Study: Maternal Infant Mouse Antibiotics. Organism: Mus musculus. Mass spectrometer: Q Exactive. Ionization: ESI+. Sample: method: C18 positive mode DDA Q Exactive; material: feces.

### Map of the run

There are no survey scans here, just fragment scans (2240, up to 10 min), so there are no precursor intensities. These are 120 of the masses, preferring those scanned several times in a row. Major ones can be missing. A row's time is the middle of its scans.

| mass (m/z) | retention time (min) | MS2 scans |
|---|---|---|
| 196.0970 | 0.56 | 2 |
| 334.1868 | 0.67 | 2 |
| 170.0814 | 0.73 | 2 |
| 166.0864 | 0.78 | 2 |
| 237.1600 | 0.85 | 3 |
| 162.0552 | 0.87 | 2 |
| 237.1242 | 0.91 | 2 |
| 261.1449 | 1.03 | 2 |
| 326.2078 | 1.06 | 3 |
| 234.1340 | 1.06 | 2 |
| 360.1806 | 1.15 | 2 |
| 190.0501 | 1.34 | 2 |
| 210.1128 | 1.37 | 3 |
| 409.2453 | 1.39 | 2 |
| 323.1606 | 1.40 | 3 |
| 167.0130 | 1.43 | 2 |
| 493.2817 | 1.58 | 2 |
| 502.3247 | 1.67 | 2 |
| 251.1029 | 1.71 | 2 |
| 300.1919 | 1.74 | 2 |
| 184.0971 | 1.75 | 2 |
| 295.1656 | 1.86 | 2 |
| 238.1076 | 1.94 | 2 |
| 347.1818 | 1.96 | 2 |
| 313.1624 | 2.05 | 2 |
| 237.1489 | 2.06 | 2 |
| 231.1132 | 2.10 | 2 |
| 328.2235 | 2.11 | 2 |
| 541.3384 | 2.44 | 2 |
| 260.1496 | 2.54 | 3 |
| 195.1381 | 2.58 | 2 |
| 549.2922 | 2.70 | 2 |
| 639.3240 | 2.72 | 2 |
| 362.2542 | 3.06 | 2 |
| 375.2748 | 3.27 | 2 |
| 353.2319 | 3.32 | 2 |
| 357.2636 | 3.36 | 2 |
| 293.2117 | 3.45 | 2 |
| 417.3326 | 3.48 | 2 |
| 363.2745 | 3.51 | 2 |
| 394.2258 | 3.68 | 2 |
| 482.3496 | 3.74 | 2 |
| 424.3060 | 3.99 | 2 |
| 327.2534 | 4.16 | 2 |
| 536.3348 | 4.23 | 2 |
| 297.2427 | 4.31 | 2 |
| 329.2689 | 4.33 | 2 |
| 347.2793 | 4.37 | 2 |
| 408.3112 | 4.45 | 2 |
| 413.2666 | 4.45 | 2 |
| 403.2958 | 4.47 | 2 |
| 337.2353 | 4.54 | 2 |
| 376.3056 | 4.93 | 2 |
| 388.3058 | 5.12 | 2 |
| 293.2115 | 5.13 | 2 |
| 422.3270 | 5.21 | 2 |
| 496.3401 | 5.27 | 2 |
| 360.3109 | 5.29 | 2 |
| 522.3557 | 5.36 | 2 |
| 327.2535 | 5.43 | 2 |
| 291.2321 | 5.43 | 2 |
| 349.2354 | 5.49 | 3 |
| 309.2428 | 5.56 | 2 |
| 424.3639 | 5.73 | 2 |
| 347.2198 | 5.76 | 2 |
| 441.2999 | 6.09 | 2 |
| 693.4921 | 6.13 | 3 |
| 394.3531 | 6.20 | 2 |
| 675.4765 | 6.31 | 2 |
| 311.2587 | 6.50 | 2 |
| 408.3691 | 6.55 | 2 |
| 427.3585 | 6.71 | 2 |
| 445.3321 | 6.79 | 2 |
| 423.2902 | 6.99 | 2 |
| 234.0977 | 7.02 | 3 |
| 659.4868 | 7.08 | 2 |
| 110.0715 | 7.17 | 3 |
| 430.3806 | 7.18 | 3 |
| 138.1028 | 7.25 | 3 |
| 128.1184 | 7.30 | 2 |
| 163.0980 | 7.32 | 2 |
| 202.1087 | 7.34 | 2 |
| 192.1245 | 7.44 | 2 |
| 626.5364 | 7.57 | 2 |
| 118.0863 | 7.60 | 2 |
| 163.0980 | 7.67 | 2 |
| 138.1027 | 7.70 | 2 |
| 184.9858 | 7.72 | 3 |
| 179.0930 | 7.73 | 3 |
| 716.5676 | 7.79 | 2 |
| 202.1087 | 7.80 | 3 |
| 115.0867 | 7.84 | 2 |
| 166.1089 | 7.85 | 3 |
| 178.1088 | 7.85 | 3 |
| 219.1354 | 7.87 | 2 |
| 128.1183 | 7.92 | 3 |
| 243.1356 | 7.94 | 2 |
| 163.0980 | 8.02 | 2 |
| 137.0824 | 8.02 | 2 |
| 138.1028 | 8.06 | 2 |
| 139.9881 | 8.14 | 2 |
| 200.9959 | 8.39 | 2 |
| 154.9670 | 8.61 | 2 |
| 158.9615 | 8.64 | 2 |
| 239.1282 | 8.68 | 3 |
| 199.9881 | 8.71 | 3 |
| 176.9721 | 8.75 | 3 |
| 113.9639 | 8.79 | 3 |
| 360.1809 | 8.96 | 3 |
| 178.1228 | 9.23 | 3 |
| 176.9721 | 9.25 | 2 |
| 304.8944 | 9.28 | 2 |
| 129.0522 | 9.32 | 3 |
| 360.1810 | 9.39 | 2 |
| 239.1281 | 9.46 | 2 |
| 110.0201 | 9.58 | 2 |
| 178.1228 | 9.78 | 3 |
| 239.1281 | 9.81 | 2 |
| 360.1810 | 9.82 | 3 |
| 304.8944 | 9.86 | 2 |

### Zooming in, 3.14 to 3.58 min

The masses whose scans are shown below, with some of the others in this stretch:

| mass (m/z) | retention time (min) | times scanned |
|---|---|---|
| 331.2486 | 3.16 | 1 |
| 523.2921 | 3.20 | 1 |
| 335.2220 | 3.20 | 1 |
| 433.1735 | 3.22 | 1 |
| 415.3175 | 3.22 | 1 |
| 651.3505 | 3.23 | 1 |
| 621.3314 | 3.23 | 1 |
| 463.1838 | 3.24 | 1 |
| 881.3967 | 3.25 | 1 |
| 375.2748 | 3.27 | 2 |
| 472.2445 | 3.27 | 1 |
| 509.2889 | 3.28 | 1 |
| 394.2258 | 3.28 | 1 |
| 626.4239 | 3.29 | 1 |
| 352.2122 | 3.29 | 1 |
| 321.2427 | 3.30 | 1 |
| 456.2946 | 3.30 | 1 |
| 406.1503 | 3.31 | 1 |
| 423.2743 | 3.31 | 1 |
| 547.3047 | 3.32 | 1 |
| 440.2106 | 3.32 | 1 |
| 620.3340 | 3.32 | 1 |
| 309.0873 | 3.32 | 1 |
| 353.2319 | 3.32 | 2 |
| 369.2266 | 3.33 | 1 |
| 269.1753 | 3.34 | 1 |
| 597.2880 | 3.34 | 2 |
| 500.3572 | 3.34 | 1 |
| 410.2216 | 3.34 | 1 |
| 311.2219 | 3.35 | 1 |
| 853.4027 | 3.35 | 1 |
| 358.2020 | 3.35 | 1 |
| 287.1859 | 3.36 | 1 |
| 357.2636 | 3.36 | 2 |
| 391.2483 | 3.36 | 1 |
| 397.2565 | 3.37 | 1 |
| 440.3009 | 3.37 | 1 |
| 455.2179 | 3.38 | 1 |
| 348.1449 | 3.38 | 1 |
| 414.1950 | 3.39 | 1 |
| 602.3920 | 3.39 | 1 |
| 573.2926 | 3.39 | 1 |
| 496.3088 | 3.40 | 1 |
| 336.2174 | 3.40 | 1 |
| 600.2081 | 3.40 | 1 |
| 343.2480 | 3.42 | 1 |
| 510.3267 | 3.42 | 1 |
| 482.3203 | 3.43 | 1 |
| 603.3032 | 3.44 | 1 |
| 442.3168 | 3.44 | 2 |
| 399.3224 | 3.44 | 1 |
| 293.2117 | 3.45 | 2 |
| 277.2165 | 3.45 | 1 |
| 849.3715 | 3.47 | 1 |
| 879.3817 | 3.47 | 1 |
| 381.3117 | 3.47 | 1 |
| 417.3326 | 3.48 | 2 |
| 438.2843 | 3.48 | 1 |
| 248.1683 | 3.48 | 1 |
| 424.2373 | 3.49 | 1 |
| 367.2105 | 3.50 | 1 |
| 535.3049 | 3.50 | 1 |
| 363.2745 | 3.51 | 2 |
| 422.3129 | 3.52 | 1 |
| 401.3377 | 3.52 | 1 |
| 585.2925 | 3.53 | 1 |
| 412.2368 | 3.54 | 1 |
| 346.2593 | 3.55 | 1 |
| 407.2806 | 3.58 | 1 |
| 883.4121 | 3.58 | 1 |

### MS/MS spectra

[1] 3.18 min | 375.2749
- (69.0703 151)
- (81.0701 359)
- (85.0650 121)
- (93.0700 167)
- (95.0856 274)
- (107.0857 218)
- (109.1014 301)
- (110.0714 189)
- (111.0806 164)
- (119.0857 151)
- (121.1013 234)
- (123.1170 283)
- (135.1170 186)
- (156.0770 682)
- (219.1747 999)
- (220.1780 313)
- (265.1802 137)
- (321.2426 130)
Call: Ion C20H39O6+, likely [M+H]+ of C20H38O6; structure open. This scan alone may not settle the call.
Annotated peaks:
  m/z 69.0703 C5H9+
  m/z 81.0701 C6H9+
  m/z 85.0650 C5H9O+
  m/z 93.0700 C7H9+
  m/z 95.0856 C7H11+
  m/z 107.0857 C8H11+
  m/z 109.1014 C8H13+
  m/z 111.0806 C7H11O+
  m/z 119.0857 C9H11+
  m/z 123.1170 C9H15+
  m/z 321.2426 C20H33O3+ (3 H2O lost)

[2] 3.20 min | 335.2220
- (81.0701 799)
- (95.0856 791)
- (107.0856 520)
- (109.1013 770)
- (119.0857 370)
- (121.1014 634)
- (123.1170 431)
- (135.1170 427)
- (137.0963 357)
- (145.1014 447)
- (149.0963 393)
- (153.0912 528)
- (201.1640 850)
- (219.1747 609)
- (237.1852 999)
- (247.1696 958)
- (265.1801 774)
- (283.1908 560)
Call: The ion is best explained as C20H31O4+.
Annotated peaks:
  m/z 81.0701 C6H9+
  m/z 95.0856 C7H11+
  m/z 107.0856 C8H11+
  m/z 109.1013 C8H13+
  m/z 119.0857 C9H11+
  m/z 123.1170 C9H15+
  m/z 137.0963 C9H13O+
  m/z 145.1014 C11H13+
  m/z 149.0963 C10H13O+
  m/z 153.0912 C9H13O2+
  m/z 201.1640 C15H21+
  m/z 219.1747 C15H23O+
  m/z 237.1852 C15H25O2+ (C5H6O2 lost)
  m/z 247.1696 C16H23O2+ (C4H8O2 lost)
  m/z 265.1801 C16H25O3+ (C4H6O lost)
  m/z 283.1908 C16H27O4+ (C4H4 lost)

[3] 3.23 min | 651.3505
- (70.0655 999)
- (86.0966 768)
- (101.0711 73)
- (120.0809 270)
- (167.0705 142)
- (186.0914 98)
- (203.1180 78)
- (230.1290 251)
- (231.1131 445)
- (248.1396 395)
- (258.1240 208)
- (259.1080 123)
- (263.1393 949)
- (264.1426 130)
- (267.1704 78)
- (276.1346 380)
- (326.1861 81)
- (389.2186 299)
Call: Ion C34H47N6O7+, likely [M+H]+ of C34H46N6O7; structure open. Class: Polypeptides.
Annotated peaks:
  m/z 70.0655 C4H8N+
  m/z 86.0966 C5H12N+
  m/z 101.0711 C4H9N2O+
  m/z 120.0809 C8H10N+
  m/z 167.0705 C9H11O3+
  m/z 186.0914 C12H12NO+
  m/z 203.1180 C12H15N2O+
  m/z 230.1290 C13H16N3O+
  m/z 231.1131 C13H15N2O2+
  m/z 248.1396 C13H18N3O2+
  m/z 258.1240 C14H16N3O2+
  m/z 259.1080 C14H15N2O3+
  m/z 263.1393 C14H19N2O3+
  m/z 267.1704 C14H23N2O3+
  m/z 276.1346 C14H18N3O3+
  m/z 326.1861 C19H24N3O2+
  m/z 389.2186 C20H29N4O4+

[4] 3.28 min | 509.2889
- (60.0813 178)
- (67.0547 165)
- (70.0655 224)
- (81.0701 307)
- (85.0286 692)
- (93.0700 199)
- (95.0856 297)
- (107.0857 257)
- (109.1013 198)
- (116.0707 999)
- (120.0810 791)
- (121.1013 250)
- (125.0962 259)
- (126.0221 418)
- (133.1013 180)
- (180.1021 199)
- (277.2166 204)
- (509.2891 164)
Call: Ion C23H45N2O8S+, likely [M+H]+ of C23H44N2O8S; structure open. This scan alone may not settle the call.
Annotated peaks:
  m/z 60.0813 C3H10N+
  m/z 67.0547 C5H7+
  m/z 70.0655 C4H8N+
  m/z 81.0701 C6H9+
  m/z 85.0286 C4H5O2+
  m/z 93.0700 C7H9+
  m/z 95.0856 C7H11+
  m/z 107.0857 C8H11+
  m/z 109.1013 C8H13+
  m/z 116.0707 C5H10NO2+
  m/z 120.0810 C8H10N+
  m/z 125.0962 C8H13O+
  m/z 126.0221 C2H8NO3S+
  m/z 180.1021 C10H14NO2+
  m/z 277.2166 C18H29O2+
  m/z 509.2891 precursor
Ranked candidates for C23H44N2O8S [M+H]+:
  C[N+](C)(C)CC(CC(=O)[O-])OC(=O)CCCCCCCCCCCCC(=O)NCCS(=O)(=O)O (in silico) (0.12)
  not listed (0.88)

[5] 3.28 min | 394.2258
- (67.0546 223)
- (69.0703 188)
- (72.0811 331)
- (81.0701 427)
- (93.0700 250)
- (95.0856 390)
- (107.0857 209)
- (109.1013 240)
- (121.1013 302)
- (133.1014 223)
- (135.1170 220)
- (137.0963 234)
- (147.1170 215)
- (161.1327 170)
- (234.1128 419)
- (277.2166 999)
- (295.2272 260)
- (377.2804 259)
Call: Tentative composition C18H36NO6S+.
Annotated peaks:
  m/z 67.0546 C5H7+
  m/z 69.0703 C5H9+
  m/z 72.0811 C4H10N+
  m/z 81.0701 C6H9+
  m/z 93.0700 C7H9+
  m/z 95.0856 C7H11+
  m/z 107.0857 C8H11+
  m/z 109.1013 C8H13+
  m/z 137.0963 C9H13O+
  m/z 147.1170 C11H15+
  m/z 161.1327 C12H17+
  m/z 295.2272 C18H31O3+

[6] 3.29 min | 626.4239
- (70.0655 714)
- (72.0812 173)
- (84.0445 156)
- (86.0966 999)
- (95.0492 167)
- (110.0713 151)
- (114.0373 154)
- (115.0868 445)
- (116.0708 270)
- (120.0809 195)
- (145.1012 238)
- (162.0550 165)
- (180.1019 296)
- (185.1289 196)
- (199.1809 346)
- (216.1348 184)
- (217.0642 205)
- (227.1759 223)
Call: Small ions: 145.1012 C11H13+, 120.0809 C8H10N+, 116.0708 C5H10NO2+, 115.0868 C5H11N2O+, 110.0713 C5H8N3+, 95.0492 C6H7O+, 86.0966 C5H12N+, 84.0445 C4H6NO+, 72.0812 C4H10N+, 70.0655 C4H8N+. Commonly read as 120.0809 (phenylalanine immonium), 110.0713 (histidine immonium), 86.0966 (leucine or isoleucine immonium), though other structures fit.

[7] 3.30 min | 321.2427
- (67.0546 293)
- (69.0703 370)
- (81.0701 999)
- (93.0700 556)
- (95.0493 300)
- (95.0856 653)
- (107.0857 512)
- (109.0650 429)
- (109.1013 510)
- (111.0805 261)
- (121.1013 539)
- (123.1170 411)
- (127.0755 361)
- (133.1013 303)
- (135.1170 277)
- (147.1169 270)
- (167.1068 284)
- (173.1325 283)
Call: Small ions: 173.1325 C13H17+, 167.1068 C10H15O2+, 147.1169 C11H15+, 127.0755 C7H11O2+, 123.1170 C9H15+, 111.0805 C7H11O+, 109.1013 C8H13+, 109.0650 C7H9O+, 107.0857 C8H11+, 95.0856 C7H11+, 95.0493 C6H7O+, 93.0700 C7H9+, 81.0701 C6H9+, 69.0703 C5H9+, 67.0546 C5H7+.

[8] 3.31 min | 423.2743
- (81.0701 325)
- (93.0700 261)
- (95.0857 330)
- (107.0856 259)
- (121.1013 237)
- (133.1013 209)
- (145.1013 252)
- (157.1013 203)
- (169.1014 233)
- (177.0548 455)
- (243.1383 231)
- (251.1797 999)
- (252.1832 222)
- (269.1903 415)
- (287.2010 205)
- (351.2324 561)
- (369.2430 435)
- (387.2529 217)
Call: Ion C24H39O6+, likely [M+H]+ of C24H38O6; structure open. Class: Steroids and steroid derivatives.
Annotated peaks:
  m/z 81.0701 C6H9+
  m/z 93.0700 C7H9+
  m/z 95.0857 C7H11+
  m/z 107.0856 C8H11+
  m/z 145.1013 C11H13+
  m/z 157.1013 C12H13+
  m/z 169.1014 C13H13+
  m/z 177.0548 C10H9O3+
  m/z 287.2010 C19H27O2+
  m/z 351.2324 C24H31O2+
  m/z 369.2430 C24H33O3+ (3 H2O lost)
  m/z 387.2529 C24H35O4+ (2 H2O lost)

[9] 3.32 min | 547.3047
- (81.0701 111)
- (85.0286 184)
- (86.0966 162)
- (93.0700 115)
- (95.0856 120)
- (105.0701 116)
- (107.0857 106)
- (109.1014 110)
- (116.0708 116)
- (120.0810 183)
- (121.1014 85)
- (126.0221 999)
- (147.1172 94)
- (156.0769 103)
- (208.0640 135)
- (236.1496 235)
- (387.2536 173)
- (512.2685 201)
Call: Ion C26H47N2O8S+, likely [M+NH4]+ of C26H43NO8S; structure open.
Annotated peaks:
  m/z 81.0701 C6H9+
  m/z 85.0286 C4H5O2+
  m/z 86.0966 C5H12N+
  m/z 93.0700 C7H9+
  m/z 95.0856 C7H11+
  m/z 105.0701 C8H9+
  m/z 107.0857 C8H11+
  m/z 109.1014 C8H13+
  m/z 116.0708 C5H10NO2+
  m/z 120.0810 C8H10N+
  m/z 126.0221 C2H8NO3S+
  m/z 147.1172 C11H15+
  m/z 208.0640 C7H14NO4S+
  m/z 236.1496 C10H22NO5+
  m/z 387.2536 C24H35O4+
  m/z 512.2685 C26H42NO7S+ (H2O + NH3 lost)

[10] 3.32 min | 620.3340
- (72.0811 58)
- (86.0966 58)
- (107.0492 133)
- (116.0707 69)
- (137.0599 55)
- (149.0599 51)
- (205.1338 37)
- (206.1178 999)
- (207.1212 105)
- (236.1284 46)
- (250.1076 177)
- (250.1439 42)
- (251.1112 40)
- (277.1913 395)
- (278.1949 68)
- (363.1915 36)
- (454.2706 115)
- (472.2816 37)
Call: Tentative composition C35H46N3O7+. This scan alone may not settle the call.
Annotated peaks:
  m/z 72.0811 C4H10N+
  m/z 86.0966 C5H12N+
  m/z 107.0492 C7H7O+
  m/z 116.0707 C5H10NO2+
  m/z 137.0599 C8H9O2+
  m/z 149.0599 C9H9O2+
  m/z 206.1178 C12H16NO2+
  m/z 236.1284 C13H18NO3+
  m/z 250.1076 C13H16NO4+
  m/z 250.1439 C14H20NO3+
  m/z 277.1913 C16H25N2O2+
  m/z 454.2706 C26H36N3O4+

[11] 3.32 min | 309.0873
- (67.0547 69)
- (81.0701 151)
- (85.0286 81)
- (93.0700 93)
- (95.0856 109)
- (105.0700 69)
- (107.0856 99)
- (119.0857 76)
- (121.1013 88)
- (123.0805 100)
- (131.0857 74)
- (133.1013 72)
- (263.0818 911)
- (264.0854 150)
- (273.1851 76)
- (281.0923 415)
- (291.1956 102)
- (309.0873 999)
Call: Tentatively Flazin, O=C(O)c1cc2c([nH]c3ccccc32)c(-c2ccc(CO)o2)n1 (C17H12N2O4, [M+H]+).
Annotated peaks:
  m/z 67.0547 C5H7+
  m/z 85.0286 C4H5O2+
  m/z 263.0818 C16H11N2O2+ (CH2O2 lost)
  m/z 281.0923 C16H13N2O3+ (CO lost)
  m/z 309.0873 precursor
Ranked candidates for C17H12N2O4 [M+H]+:
  Flazin, O=C(O)c1cc2c([nH]c3ccccc32)c(-c2ccc(CO)o2)n1 (0.69)
  not listed (0.31)

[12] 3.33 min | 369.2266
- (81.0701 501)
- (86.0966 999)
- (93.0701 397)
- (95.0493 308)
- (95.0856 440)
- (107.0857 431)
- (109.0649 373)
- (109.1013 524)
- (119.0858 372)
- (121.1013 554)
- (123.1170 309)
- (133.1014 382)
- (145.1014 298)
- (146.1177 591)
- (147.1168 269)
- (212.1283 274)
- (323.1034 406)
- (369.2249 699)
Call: Small ions: 147.1168 C11H15+, 146.1177 C7H16NO2+, 145.1014 C11H13+, 123.1170 C9H15+, 119.0858 C9H11+, 109.1013 C8H13+, 109.0649 C7H9O+, 107.0857 C8H11+, 95.0856 C7H11+, 95.0493 C6H7O+, 93.0701 C7H9+, 86.0966 C5H12N+, 81.0701 C6H9+. Commonly read as 86.0966 (leucine or isoleucine immonium), though other structures fit.

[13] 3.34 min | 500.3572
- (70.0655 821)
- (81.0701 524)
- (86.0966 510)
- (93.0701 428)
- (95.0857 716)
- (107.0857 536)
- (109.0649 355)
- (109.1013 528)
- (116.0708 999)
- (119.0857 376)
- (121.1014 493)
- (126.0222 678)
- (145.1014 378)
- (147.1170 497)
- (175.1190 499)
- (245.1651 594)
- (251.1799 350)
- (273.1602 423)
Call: Tentative composition C27H50NO7+. This scan alone may not settle the call.
Annotated peaks:
  m/z 81.0701 C6H9+
  m/z 93.0701 C7H9+
  m/z 95.0857 C7H11+
  m/z 107.0857 C8H11+
  m/z 109.0649 C7H9O+
  m/z 109.1013 C8H13+
  m/z 119.0857 C9H11+
  m/z 145.1014 C11H13+
  m/z 147.1170 C11H15+
  m/z 251.1799 C19H23+

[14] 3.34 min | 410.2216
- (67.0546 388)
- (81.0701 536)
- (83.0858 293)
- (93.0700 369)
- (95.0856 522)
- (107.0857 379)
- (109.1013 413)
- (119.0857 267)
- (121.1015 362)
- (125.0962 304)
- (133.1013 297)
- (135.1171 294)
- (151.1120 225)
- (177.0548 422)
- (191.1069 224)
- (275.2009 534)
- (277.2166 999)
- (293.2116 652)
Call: Tentative composition C18H36NO7S+. This scan alone may not settle the call.
Annotated peaks:
  m/z 67.0546 C5H7+
  m/z 81.0701 C6H9+
  m/z 83.0858 C6H11+
  m/z 93.0700 C7H9+
  m/z 95.0856 C7H11+
  m/z 107.0857 C8H11+
  m/z 109.1013 C8H13+
  m/z 119.0857 C9H11+
  m/z 125.0962 C8H13O+
  m/z 151.1120 C10H15O+
  m/z 177.0548 C10H9O3+
  m/z 191.1069 C12H15O2+

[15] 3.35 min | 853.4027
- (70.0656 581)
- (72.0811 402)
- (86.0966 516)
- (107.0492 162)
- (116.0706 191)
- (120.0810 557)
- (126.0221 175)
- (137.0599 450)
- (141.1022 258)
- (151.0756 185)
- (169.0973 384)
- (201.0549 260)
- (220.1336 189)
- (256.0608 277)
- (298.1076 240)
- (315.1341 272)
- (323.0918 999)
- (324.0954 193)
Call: Small ions: 169.0973 C8H13N2O2+, 151.0756 C9H11O2+, 141.1022 C7H13N2O+, 137.0599 C8H9O2+, 120.0810 C8H10N+, 116.0706 C5H10NO2+, 107.0492 C7H7O+, 86.0966 C5H12N+, 72.0811 C4H10N+, 70.0656 C4H8N+. Commonly read as 120.0810 (phenylalanine immonium), 86.0966 (leucine or isoleucine immonium), 70.0656 (proline immonium), though other structures fit.

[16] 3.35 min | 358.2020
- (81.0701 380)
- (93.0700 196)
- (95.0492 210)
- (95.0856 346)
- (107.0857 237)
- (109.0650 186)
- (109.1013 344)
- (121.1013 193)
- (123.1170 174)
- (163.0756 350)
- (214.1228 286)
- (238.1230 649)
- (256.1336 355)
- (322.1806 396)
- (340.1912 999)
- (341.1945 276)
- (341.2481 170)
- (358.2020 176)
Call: The ion is C21H28NO4+.
Annotated peaks:
  m/z 81.0701 C6H9+
  m/z 93.0700 C7H9+
  m/z 95.0492 C6H7O+
  m/z 95.0856 C7H11+
  m/z 107.0857 C8H11+
  m/z 109.0650 C7H9O+
  m/z 109.1013 C8H13+
  m/z 123.1170 C9H15+
  m/z 163.0756 C10H11O2+
  m/z 214.1228 C14H16NO+
  m/z 238.1230 C16H16NO+
  m/z 256.1336 C16H18NO2+
  m/z 322.1806 C21H24NO2+ (2 H2O lost)
  m/z 340.1912 C21H26NO3+ (H2O lost)
  m/z 358.2020 precursor

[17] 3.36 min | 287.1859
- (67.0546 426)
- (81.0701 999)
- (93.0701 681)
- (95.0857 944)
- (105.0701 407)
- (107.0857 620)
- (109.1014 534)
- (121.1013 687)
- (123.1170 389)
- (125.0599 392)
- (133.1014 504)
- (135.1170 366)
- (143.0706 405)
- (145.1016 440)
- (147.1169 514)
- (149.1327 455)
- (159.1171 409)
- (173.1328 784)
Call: Ion C15H27O5+, likely [M+H]+ of C15H26O5; structure open.
Annotated peaks:
  m/z 67.0546 C5H7+
  m/z 81.0701 C6H9+
  m/z 93.0701 C7H9+
  m/z 95.0857 C7H11+
  m/z 105.0701 C8H9+
  m/z 107.0857 C8H11+
  m/z 109.1014 C8H13+
  m/z 123.1170 C9H15+
  m/z 125.0599 C7H9O2+
  m/z 143.0706 C7H11O3+
  m/z 145.1016 C11H13+
  m/z 147.1169 C11H15+
  m/z 149.1327 C11H17+
  m/z 159.1171 C12H15+
  m/z 173.1328 C13H17+

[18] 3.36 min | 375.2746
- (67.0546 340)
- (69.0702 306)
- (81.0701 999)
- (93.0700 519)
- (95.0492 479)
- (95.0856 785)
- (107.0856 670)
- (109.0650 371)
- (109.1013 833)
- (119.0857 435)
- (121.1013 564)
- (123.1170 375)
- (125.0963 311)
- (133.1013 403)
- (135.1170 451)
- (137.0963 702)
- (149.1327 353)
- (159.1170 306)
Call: Ion C20H39O6+, likely [M+H]+ of C20H38O6; structure open.
Annotated peaks:
  m/z 67.0546 C5H7+
  m/z 69.0702 C5H9+
  m/z 81.0701 C6H9+
  m/z 93.0700 C7H9+
  m/z 95.0492 C6H7O+
  m/z 95.0856 C7H11+
  m/z 107.0856 C8H11+
  m/z 109.0650 C7H9O+
  m/z 109.1013 C8H13+
  m/z 119.0857 C9H11+
  m/z 123.1170 C9H15+
  m/z 125.0963 C8H13O+
  m/z 137.0963 C9H13O+
  m/z 149.1327 C11H17+
  m/z 159.1170 C12H15+

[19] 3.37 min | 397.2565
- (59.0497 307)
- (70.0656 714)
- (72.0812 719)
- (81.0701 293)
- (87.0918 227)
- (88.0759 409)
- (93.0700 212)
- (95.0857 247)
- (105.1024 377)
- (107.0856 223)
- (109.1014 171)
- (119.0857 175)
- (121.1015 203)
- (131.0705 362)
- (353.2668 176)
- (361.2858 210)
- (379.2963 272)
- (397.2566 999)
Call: Mass differences fit CO2 to 353.2668. Small ions: 131.0705 C6H11O3+, 119.0857 C9H11+, 109.1014 C8H13+, 107.0856 C8H11+, 105.1024 C4H13N2O+, 95.0857 C7H11+, 93.0700 C7H9+, 88.0759 C4H10NO+, 87.0918 C4H11N2+, 81.0701 C6H9+, 72.0812 C4H10N+, 70.0656 C4H8N+, 59.0497 C3H7O+. Commonly read as 70.0656 (proline immonium), though other structures fit. Formula candidates: C18H33N6O4+ 0.13.

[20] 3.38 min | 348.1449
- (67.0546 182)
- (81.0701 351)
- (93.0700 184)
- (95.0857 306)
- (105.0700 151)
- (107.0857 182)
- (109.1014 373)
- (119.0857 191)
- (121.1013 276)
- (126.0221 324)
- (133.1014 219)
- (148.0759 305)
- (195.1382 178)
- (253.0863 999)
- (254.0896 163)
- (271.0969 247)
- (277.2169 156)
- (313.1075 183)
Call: Tentative composition C18H22NO6+.
Annotated peaks:
  m/z 67.0546 C5H7+
  m/z 81.0701 C6H9+
  m/z 93.0700 C7H9+
  m/z 95.0857 C7H11+
  m/z 105.0700 C8H9+
  m/z 107.0857 C8H11+
  m/z 109.1014 C8H13+
  m/z 119.0857 C9H11+
  m/z 148.0759 C9H10NO+
  m/z 195.1382 C12H19O2+
  m/z 253.0863 C16H13O3+
  m/z 271.0969 C16H15O4+ (C2H7NO2 lost)
  m/z 313.1075 C18H17O5+ (H2O + NH3 lost)

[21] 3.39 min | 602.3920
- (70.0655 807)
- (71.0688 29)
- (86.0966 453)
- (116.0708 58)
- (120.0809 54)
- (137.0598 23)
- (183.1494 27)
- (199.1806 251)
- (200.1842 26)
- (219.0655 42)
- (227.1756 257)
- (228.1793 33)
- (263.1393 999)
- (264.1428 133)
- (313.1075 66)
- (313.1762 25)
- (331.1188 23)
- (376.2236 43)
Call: Ion C32H52N5O6+, likely [M+H]+ of C32H51N5O6; structure open. Class: Polypeptides.
Annotated peaks:
  m/z 70.0655 C4H8N+
  m/z 86.0966 C5H12N+
  m/z 116.0708 C5H10NO2+
  m/z 120.0809 C8H10N+
  m/z 199.1806 C11H23N2O+
  m/z 219.0655 C12H11O4+
  m/z 227.1756 C12H23N2O2+
  m/z 263.1393 C14H19N2O3+
  m/z 313.1075 C18H17O5+
  m/z 376.2236 C20H30N3O4+

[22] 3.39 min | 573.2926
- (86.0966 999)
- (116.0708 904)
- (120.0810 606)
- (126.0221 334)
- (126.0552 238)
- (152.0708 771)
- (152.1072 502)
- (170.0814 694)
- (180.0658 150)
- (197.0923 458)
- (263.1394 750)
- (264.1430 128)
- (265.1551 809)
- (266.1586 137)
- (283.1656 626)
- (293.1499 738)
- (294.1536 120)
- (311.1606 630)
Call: Tentative composition C29H41N4O8+. Another ion of the same compound would help confirm this.
Annotated peaks:
  m/z 86.0966 C5H12N+
  m/z 116.0708 C5H10NO2+
  m/z 120.0810 C8H10N+
  m/z 126.0552 C6H8NO2+
  m/z 152.0708 C8H10NO2+
  m/z 152.1072 C9H14NO+
  m/z 170.0814 C8H12NO3+
  m/z 180.0658 C9H10NO3+
  m/z 197.0923 C9H13N2O3+
  m/z 263.1394 C14H19N2O3+
  m/z 265.1551 C14H21N2O3+
  m/z 283.1656 C14H23N2O4+
  m/z 293.1499 C15H21N2O4+
  m/z 311.1606 C15H23N2O5+

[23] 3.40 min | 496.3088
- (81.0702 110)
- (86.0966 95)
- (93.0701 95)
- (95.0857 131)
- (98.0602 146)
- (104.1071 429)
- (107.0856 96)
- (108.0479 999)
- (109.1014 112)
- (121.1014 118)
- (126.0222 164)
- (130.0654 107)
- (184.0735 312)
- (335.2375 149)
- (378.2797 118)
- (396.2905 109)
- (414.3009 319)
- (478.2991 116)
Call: Mass differences fit H2O to 478.2991. Formula candidates: C27H46NO5S+ 0.90. If right, neutral C27H45NO5S, [M+H]+. If C27H46NO5S+: fragments: 478.2991 C27H44NO4S+, 414.3009 C26H40NO3+, 396.2905 C26H38NO2+, 378.2797 C26H36NO+, 335.2375 C24H31O+, 130.0654 C9H8N+, 126.0222 C2H8NO3S+, 109.1014 C8H13+, 108.0479 C3H10NOS+, 107.0856 C8H11+, 104.1071 C5H14NO+, 98.0602 C5H8NO+, 95.0857 C7H11+, 93.0701 C7H9+, 86.0966 C5H12N+, 81.0702 C6H9+.

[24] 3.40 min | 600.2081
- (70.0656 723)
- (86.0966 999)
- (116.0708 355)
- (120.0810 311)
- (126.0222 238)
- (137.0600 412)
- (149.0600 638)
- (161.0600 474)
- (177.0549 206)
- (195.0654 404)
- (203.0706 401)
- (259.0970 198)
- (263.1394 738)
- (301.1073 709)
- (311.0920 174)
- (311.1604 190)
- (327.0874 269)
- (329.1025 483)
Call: The ion is C30H34NO12+. This scan alone may not settle the call.
Annotated peaks:
  m/z 137.0600 C8H9O2+
  m/z 149.0600 C9H9O2+
  m/z 161.0600 C10H9O2+
  m/z 177.0549 C10H9O3+
  m/z 195.0654 C10H11O4+
  m/z 203.0706 C12H11O3+
  m/z 259.0970 C15H15O4+
  m/z 301.1073 C17H17O5+
  m/z 311.0920 C18H15O5+
  m/z 327.0874 C18H15O6+
  m/z 329.1025 C18H17O6+

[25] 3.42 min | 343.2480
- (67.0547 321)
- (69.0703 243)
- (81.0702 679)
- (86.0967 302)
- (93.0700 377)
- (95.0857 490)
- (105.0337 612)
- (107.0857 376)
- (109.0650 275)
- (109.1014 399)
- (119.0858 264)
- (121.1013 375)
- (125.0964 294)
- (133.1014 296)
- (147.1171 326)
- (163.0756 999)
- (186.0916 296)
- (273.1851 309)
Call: Small ions: 125.0964 C8H13O+, 119.0858 C9H11+, 109.1014 C8H13+, 109.0650 C7H9O+, 107.0857 C8H11+, 95.0857 C7H11+, 93.0700 C7H9+, 86.0967 C5H12N+, 81.0702 C6H9+, 69.0703 C5H9+, 67.0547 C5H7+. Commonly read as 86.0967 (leucine or isoleucine immonium), though other structures fit.

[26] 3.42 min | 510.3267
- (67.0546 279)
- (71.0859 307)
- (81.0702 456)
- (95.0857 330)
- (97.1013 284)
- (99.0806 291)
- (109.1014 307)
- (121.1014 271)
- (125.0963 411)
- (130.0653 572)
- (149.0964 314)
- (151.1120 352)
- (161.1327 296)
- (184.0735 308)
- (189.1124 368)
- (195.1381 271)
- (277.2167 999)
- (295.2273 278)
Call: Small ions: 161.1327 C12H17+, 151.1120 C10H15O+, 149.0964 C10H13O+, 130.0653 C9H8N+, 125.0963 C8H13O+, 109.1014 C8H13+, 99.0806 C6H11O+, 97.1013 C7H13+, 95.0857 C7H11+, 81.0702 C6H9+, 71.0859 C5H11+, 67.0546 C5H7+. Commonly read as 130.0653 (indole methylene), though other structures fit. Formula candidates: C24H48NO10+ 0.16; C28H48NO5S+ 0.10.

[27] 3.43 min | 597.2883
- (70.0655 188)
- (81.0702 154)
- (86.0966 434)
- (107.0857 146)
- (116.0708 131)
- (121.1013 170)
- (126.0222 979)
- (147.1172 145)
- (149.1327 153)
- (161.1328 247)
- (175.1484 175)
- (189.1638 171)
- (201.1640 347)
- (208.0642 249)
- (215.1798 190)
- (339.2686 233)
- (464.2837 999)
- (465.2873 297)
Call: The ion is C26H49N2O9S2+. Class: Steroids and steroid derivatives.
Annotated peaks:
  m/z 70.0655 C4H8N+
  m/z 81.0702 C6H9+
  m/z 86.0966 C5H12N+
  m/z 107.0857 C8H11+
  m/z 116.0708 C5H10NO2+
  m/z 126.0222 C2H8NO3S+
  m/z 147.1172 C11H15+
  m/z 149.1327 C11H17+
  m/z 161.1328 C12H17+
  m/z 175.1484 C13H19+
  m/z 189.1638 C14H21+
  m/z 201.1640 C15H21+
  m/z 208.0642 C7H14NO4S+
  m/z 215.1798 C16H23+
  m/z 339.2686 C24H35O+

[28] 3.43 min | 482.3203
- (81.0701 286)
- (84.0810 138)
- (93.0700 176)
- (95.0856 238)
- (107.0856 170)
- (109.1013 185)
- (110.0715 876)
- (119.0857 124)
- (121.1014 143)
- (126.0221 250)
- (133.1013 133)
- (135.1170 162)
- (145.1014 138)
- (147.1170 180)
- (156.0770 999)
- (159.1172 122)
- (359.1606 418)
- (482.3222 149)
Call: Small ions: 159.1172 C12H15+, 156.0770 C6H10N3O2+, 147.1170 C11H15+, 145.1014 C11H13+, 119.0857 C9H11+, 110.0715 C5H8N3+, 109.1013 C8H13+, 107.0856 C8H11+, 95.0856 C7H11+, 93.0700 C7H9+, 84.0810 C5H10N+, 81.0701 C6H9+. Commonly read as 110.0715 (histidine immonium), though other structures fit.

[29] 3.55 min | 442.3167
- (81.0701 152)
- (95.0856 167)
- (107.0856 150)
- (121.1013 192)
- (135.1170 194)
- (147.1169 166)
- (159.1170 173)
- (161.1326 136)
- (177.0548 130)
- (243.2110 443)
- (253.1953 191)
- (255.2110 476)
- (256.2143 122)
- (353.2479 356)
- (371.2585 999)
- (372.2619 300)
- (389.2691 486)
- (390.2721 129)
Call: Ion C24H44NO6+, likely [M+NH4]+ of C24H40O6; structure open. Class: Steroids and steroid derivatives.
Annotated peaks:
  m/z 81.0701 C6H9+
  m/z 95.0856 C7H11+
  m/z 107.0856 C8H11+
  m/z 147.1169 C11H15+
  m/z 159.1170 C12H15+
  m/z 161.1326 C12H17+
  m/z 177.0548 C10H9O3+
  m/z 243.2110 C18H27+
  m/z 353.2479 C24H33O2+
  m/z 371.2585 C24H35O3+
  m/z 389.2691 C24H37O4+ (2 H2O + NH3 lost)

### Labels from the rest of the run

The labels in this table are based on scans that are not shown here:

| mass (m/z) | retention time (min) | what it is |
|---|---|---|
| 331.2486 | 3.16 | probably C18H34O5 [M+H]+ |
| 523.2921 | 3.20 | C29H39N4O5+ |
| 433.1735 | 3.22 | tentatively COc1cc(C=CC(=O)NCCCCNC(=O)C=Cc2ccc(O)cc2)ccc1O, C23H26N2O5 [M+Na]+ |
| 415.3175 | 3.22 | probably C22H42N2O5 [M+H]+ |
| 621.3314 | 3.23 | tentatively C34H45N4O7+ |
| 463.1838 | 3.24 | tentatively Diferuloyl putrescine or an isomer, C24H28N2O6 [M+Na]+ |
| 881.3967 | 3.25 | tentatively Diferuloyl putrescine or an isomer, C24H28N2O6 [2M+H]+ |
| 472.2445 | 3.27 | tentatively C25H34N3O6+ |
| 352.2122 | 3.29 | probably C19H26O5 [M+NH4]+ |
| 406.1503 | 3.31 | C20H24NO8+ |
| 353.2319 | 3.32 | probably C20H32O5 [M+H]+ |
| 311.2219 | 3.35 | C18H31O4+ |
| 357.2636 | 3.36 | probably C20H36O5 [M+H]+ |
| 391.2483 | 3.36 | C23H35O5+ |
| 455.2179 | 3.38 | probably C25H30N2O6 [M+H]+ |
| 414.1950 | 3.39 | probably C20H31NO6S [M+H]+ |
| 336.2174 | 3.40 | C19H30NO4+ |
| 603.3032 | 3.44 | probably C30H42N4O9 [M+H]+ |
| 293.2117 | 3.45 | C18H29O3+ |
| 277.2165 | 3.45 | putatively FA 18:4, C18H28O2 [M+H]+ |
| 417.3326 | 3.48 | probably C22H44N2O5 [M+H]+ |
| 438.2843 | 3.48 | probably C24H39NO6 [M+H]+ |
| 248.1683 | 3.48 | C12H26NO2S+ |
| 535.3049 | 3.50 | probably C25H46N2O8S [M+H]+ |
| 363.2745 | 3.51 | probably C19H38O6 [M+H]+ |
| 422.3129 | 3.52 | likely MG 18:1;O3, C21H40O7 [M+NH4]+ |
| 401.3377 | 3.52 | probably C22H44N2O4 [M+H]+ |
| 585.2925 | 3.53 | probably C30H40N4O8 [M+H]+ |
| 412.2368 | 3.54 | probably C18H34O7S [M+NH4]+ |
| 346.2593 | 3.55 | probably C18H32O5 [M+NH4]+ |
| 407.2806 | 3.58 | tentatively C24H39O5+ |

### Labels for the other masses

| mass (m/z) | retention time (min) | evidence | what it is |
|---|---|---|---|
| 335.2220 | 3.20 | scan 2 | C20H31O4+ |
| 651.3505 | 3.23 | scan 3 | probably C34H46N6O7 [M+H]+ |
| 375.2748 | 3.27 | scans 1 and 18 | probably C20H38O6 [M+H]+ |
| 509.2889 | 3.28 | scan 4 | probably C23H44N2O8S [M+H]+ |
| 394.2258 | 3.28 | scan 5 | tentatively C18H36NO6S+ |
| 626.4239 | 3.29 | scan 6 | no label |
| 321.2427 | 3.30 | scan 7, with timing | probably [M+H-2H2O]+ of the molecule that gives 357.2636 (C20H36O5) |
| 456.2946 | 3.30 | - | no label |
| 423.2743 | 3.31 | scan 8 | probably C24H38O6 [M+H]+ |
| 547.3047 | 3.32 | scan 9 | probably C26H43NO8S [M+NH4]+ |
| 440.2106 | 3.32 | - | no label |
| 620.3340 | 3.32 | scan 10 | tentatively C35H46N3O7+ |
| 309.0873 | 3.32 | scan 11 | tentatively Flazin, C17H12N2O4 [M+H]+ |
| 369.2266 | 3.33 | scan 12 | no label |
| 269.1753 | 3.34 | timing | probably [M+H-H2O]+ of the molecule that gives 287.1859 (C15H26O5) |
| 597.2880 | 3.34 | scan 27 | C26H49N2O9S2+ |
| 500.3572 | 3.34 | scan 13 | tentatively C27H50NO7+ |
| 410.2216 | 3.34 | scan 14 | tentatively C18H36NO7S+ |
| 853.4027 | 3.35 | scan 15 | no label |
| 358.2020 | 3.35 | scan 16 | C21H28NO4+ |
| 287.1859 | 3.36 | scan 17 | probably C15H26O5 [M+H]+ |
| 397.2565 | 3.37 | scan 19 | no label |
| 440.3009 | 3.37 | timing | probably [M+NH4]+ of the molecule that gives 423.2743 (C24H38O6) |
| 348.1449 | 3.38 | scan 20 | tentatively C18H22NO6+ |
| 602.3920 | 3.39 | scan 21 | probably C32H51N5O6 [M+H]+ |
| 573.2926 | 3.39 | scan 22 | tentatively C29H41N4O8+ |
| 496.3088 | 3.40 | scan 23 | no label |
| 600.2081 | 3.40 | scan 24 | probably C30H34NO12+ |
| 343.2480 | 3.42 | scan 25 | no label |
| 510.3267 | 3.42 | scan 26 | no label |
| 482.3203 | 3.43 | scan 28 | no label |
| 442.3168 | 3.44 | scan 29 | probably C24H40O6 [M+NH4]+ |
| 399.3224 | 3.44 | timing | probably [M+H-H2O]+ of the molecule that gives 417.3326 (C22H44N2O5) |
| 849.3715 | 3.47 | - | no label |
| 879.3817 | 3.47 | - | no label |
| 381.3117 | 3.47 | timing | probably [M+H-2H2O]+ of the molecule that gives 417.3326 (C22H44N2O5) |
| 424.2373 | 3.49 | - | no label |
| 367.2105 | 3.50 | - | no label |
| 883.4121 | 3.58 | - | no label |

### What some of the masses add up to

- At 3.31 min, 2 masses probably come from one molecule, C24H38O6: 423.2743 [M+H]+ and 440.3009 [M+NH4]+.
- At 3.36 min, 2 masses probably come from one molecule, C15H26O5: 287.1859 [M+H]+ and 269.1753 [M+H-H2O]+.
- At 3.36 min, 2 masses probably come from one molecule, C20H36O5: 357.2636 [M+H]+ and 321.2427 [M+H-2H2O]+.
- At 3.48 min, 3 masses probably come from one molecule, C22H44N2O5: 417.3326 [M+H]+, 399.3224 [M+H-H2O]+ and 381.3117 [M+H-2H2O]+.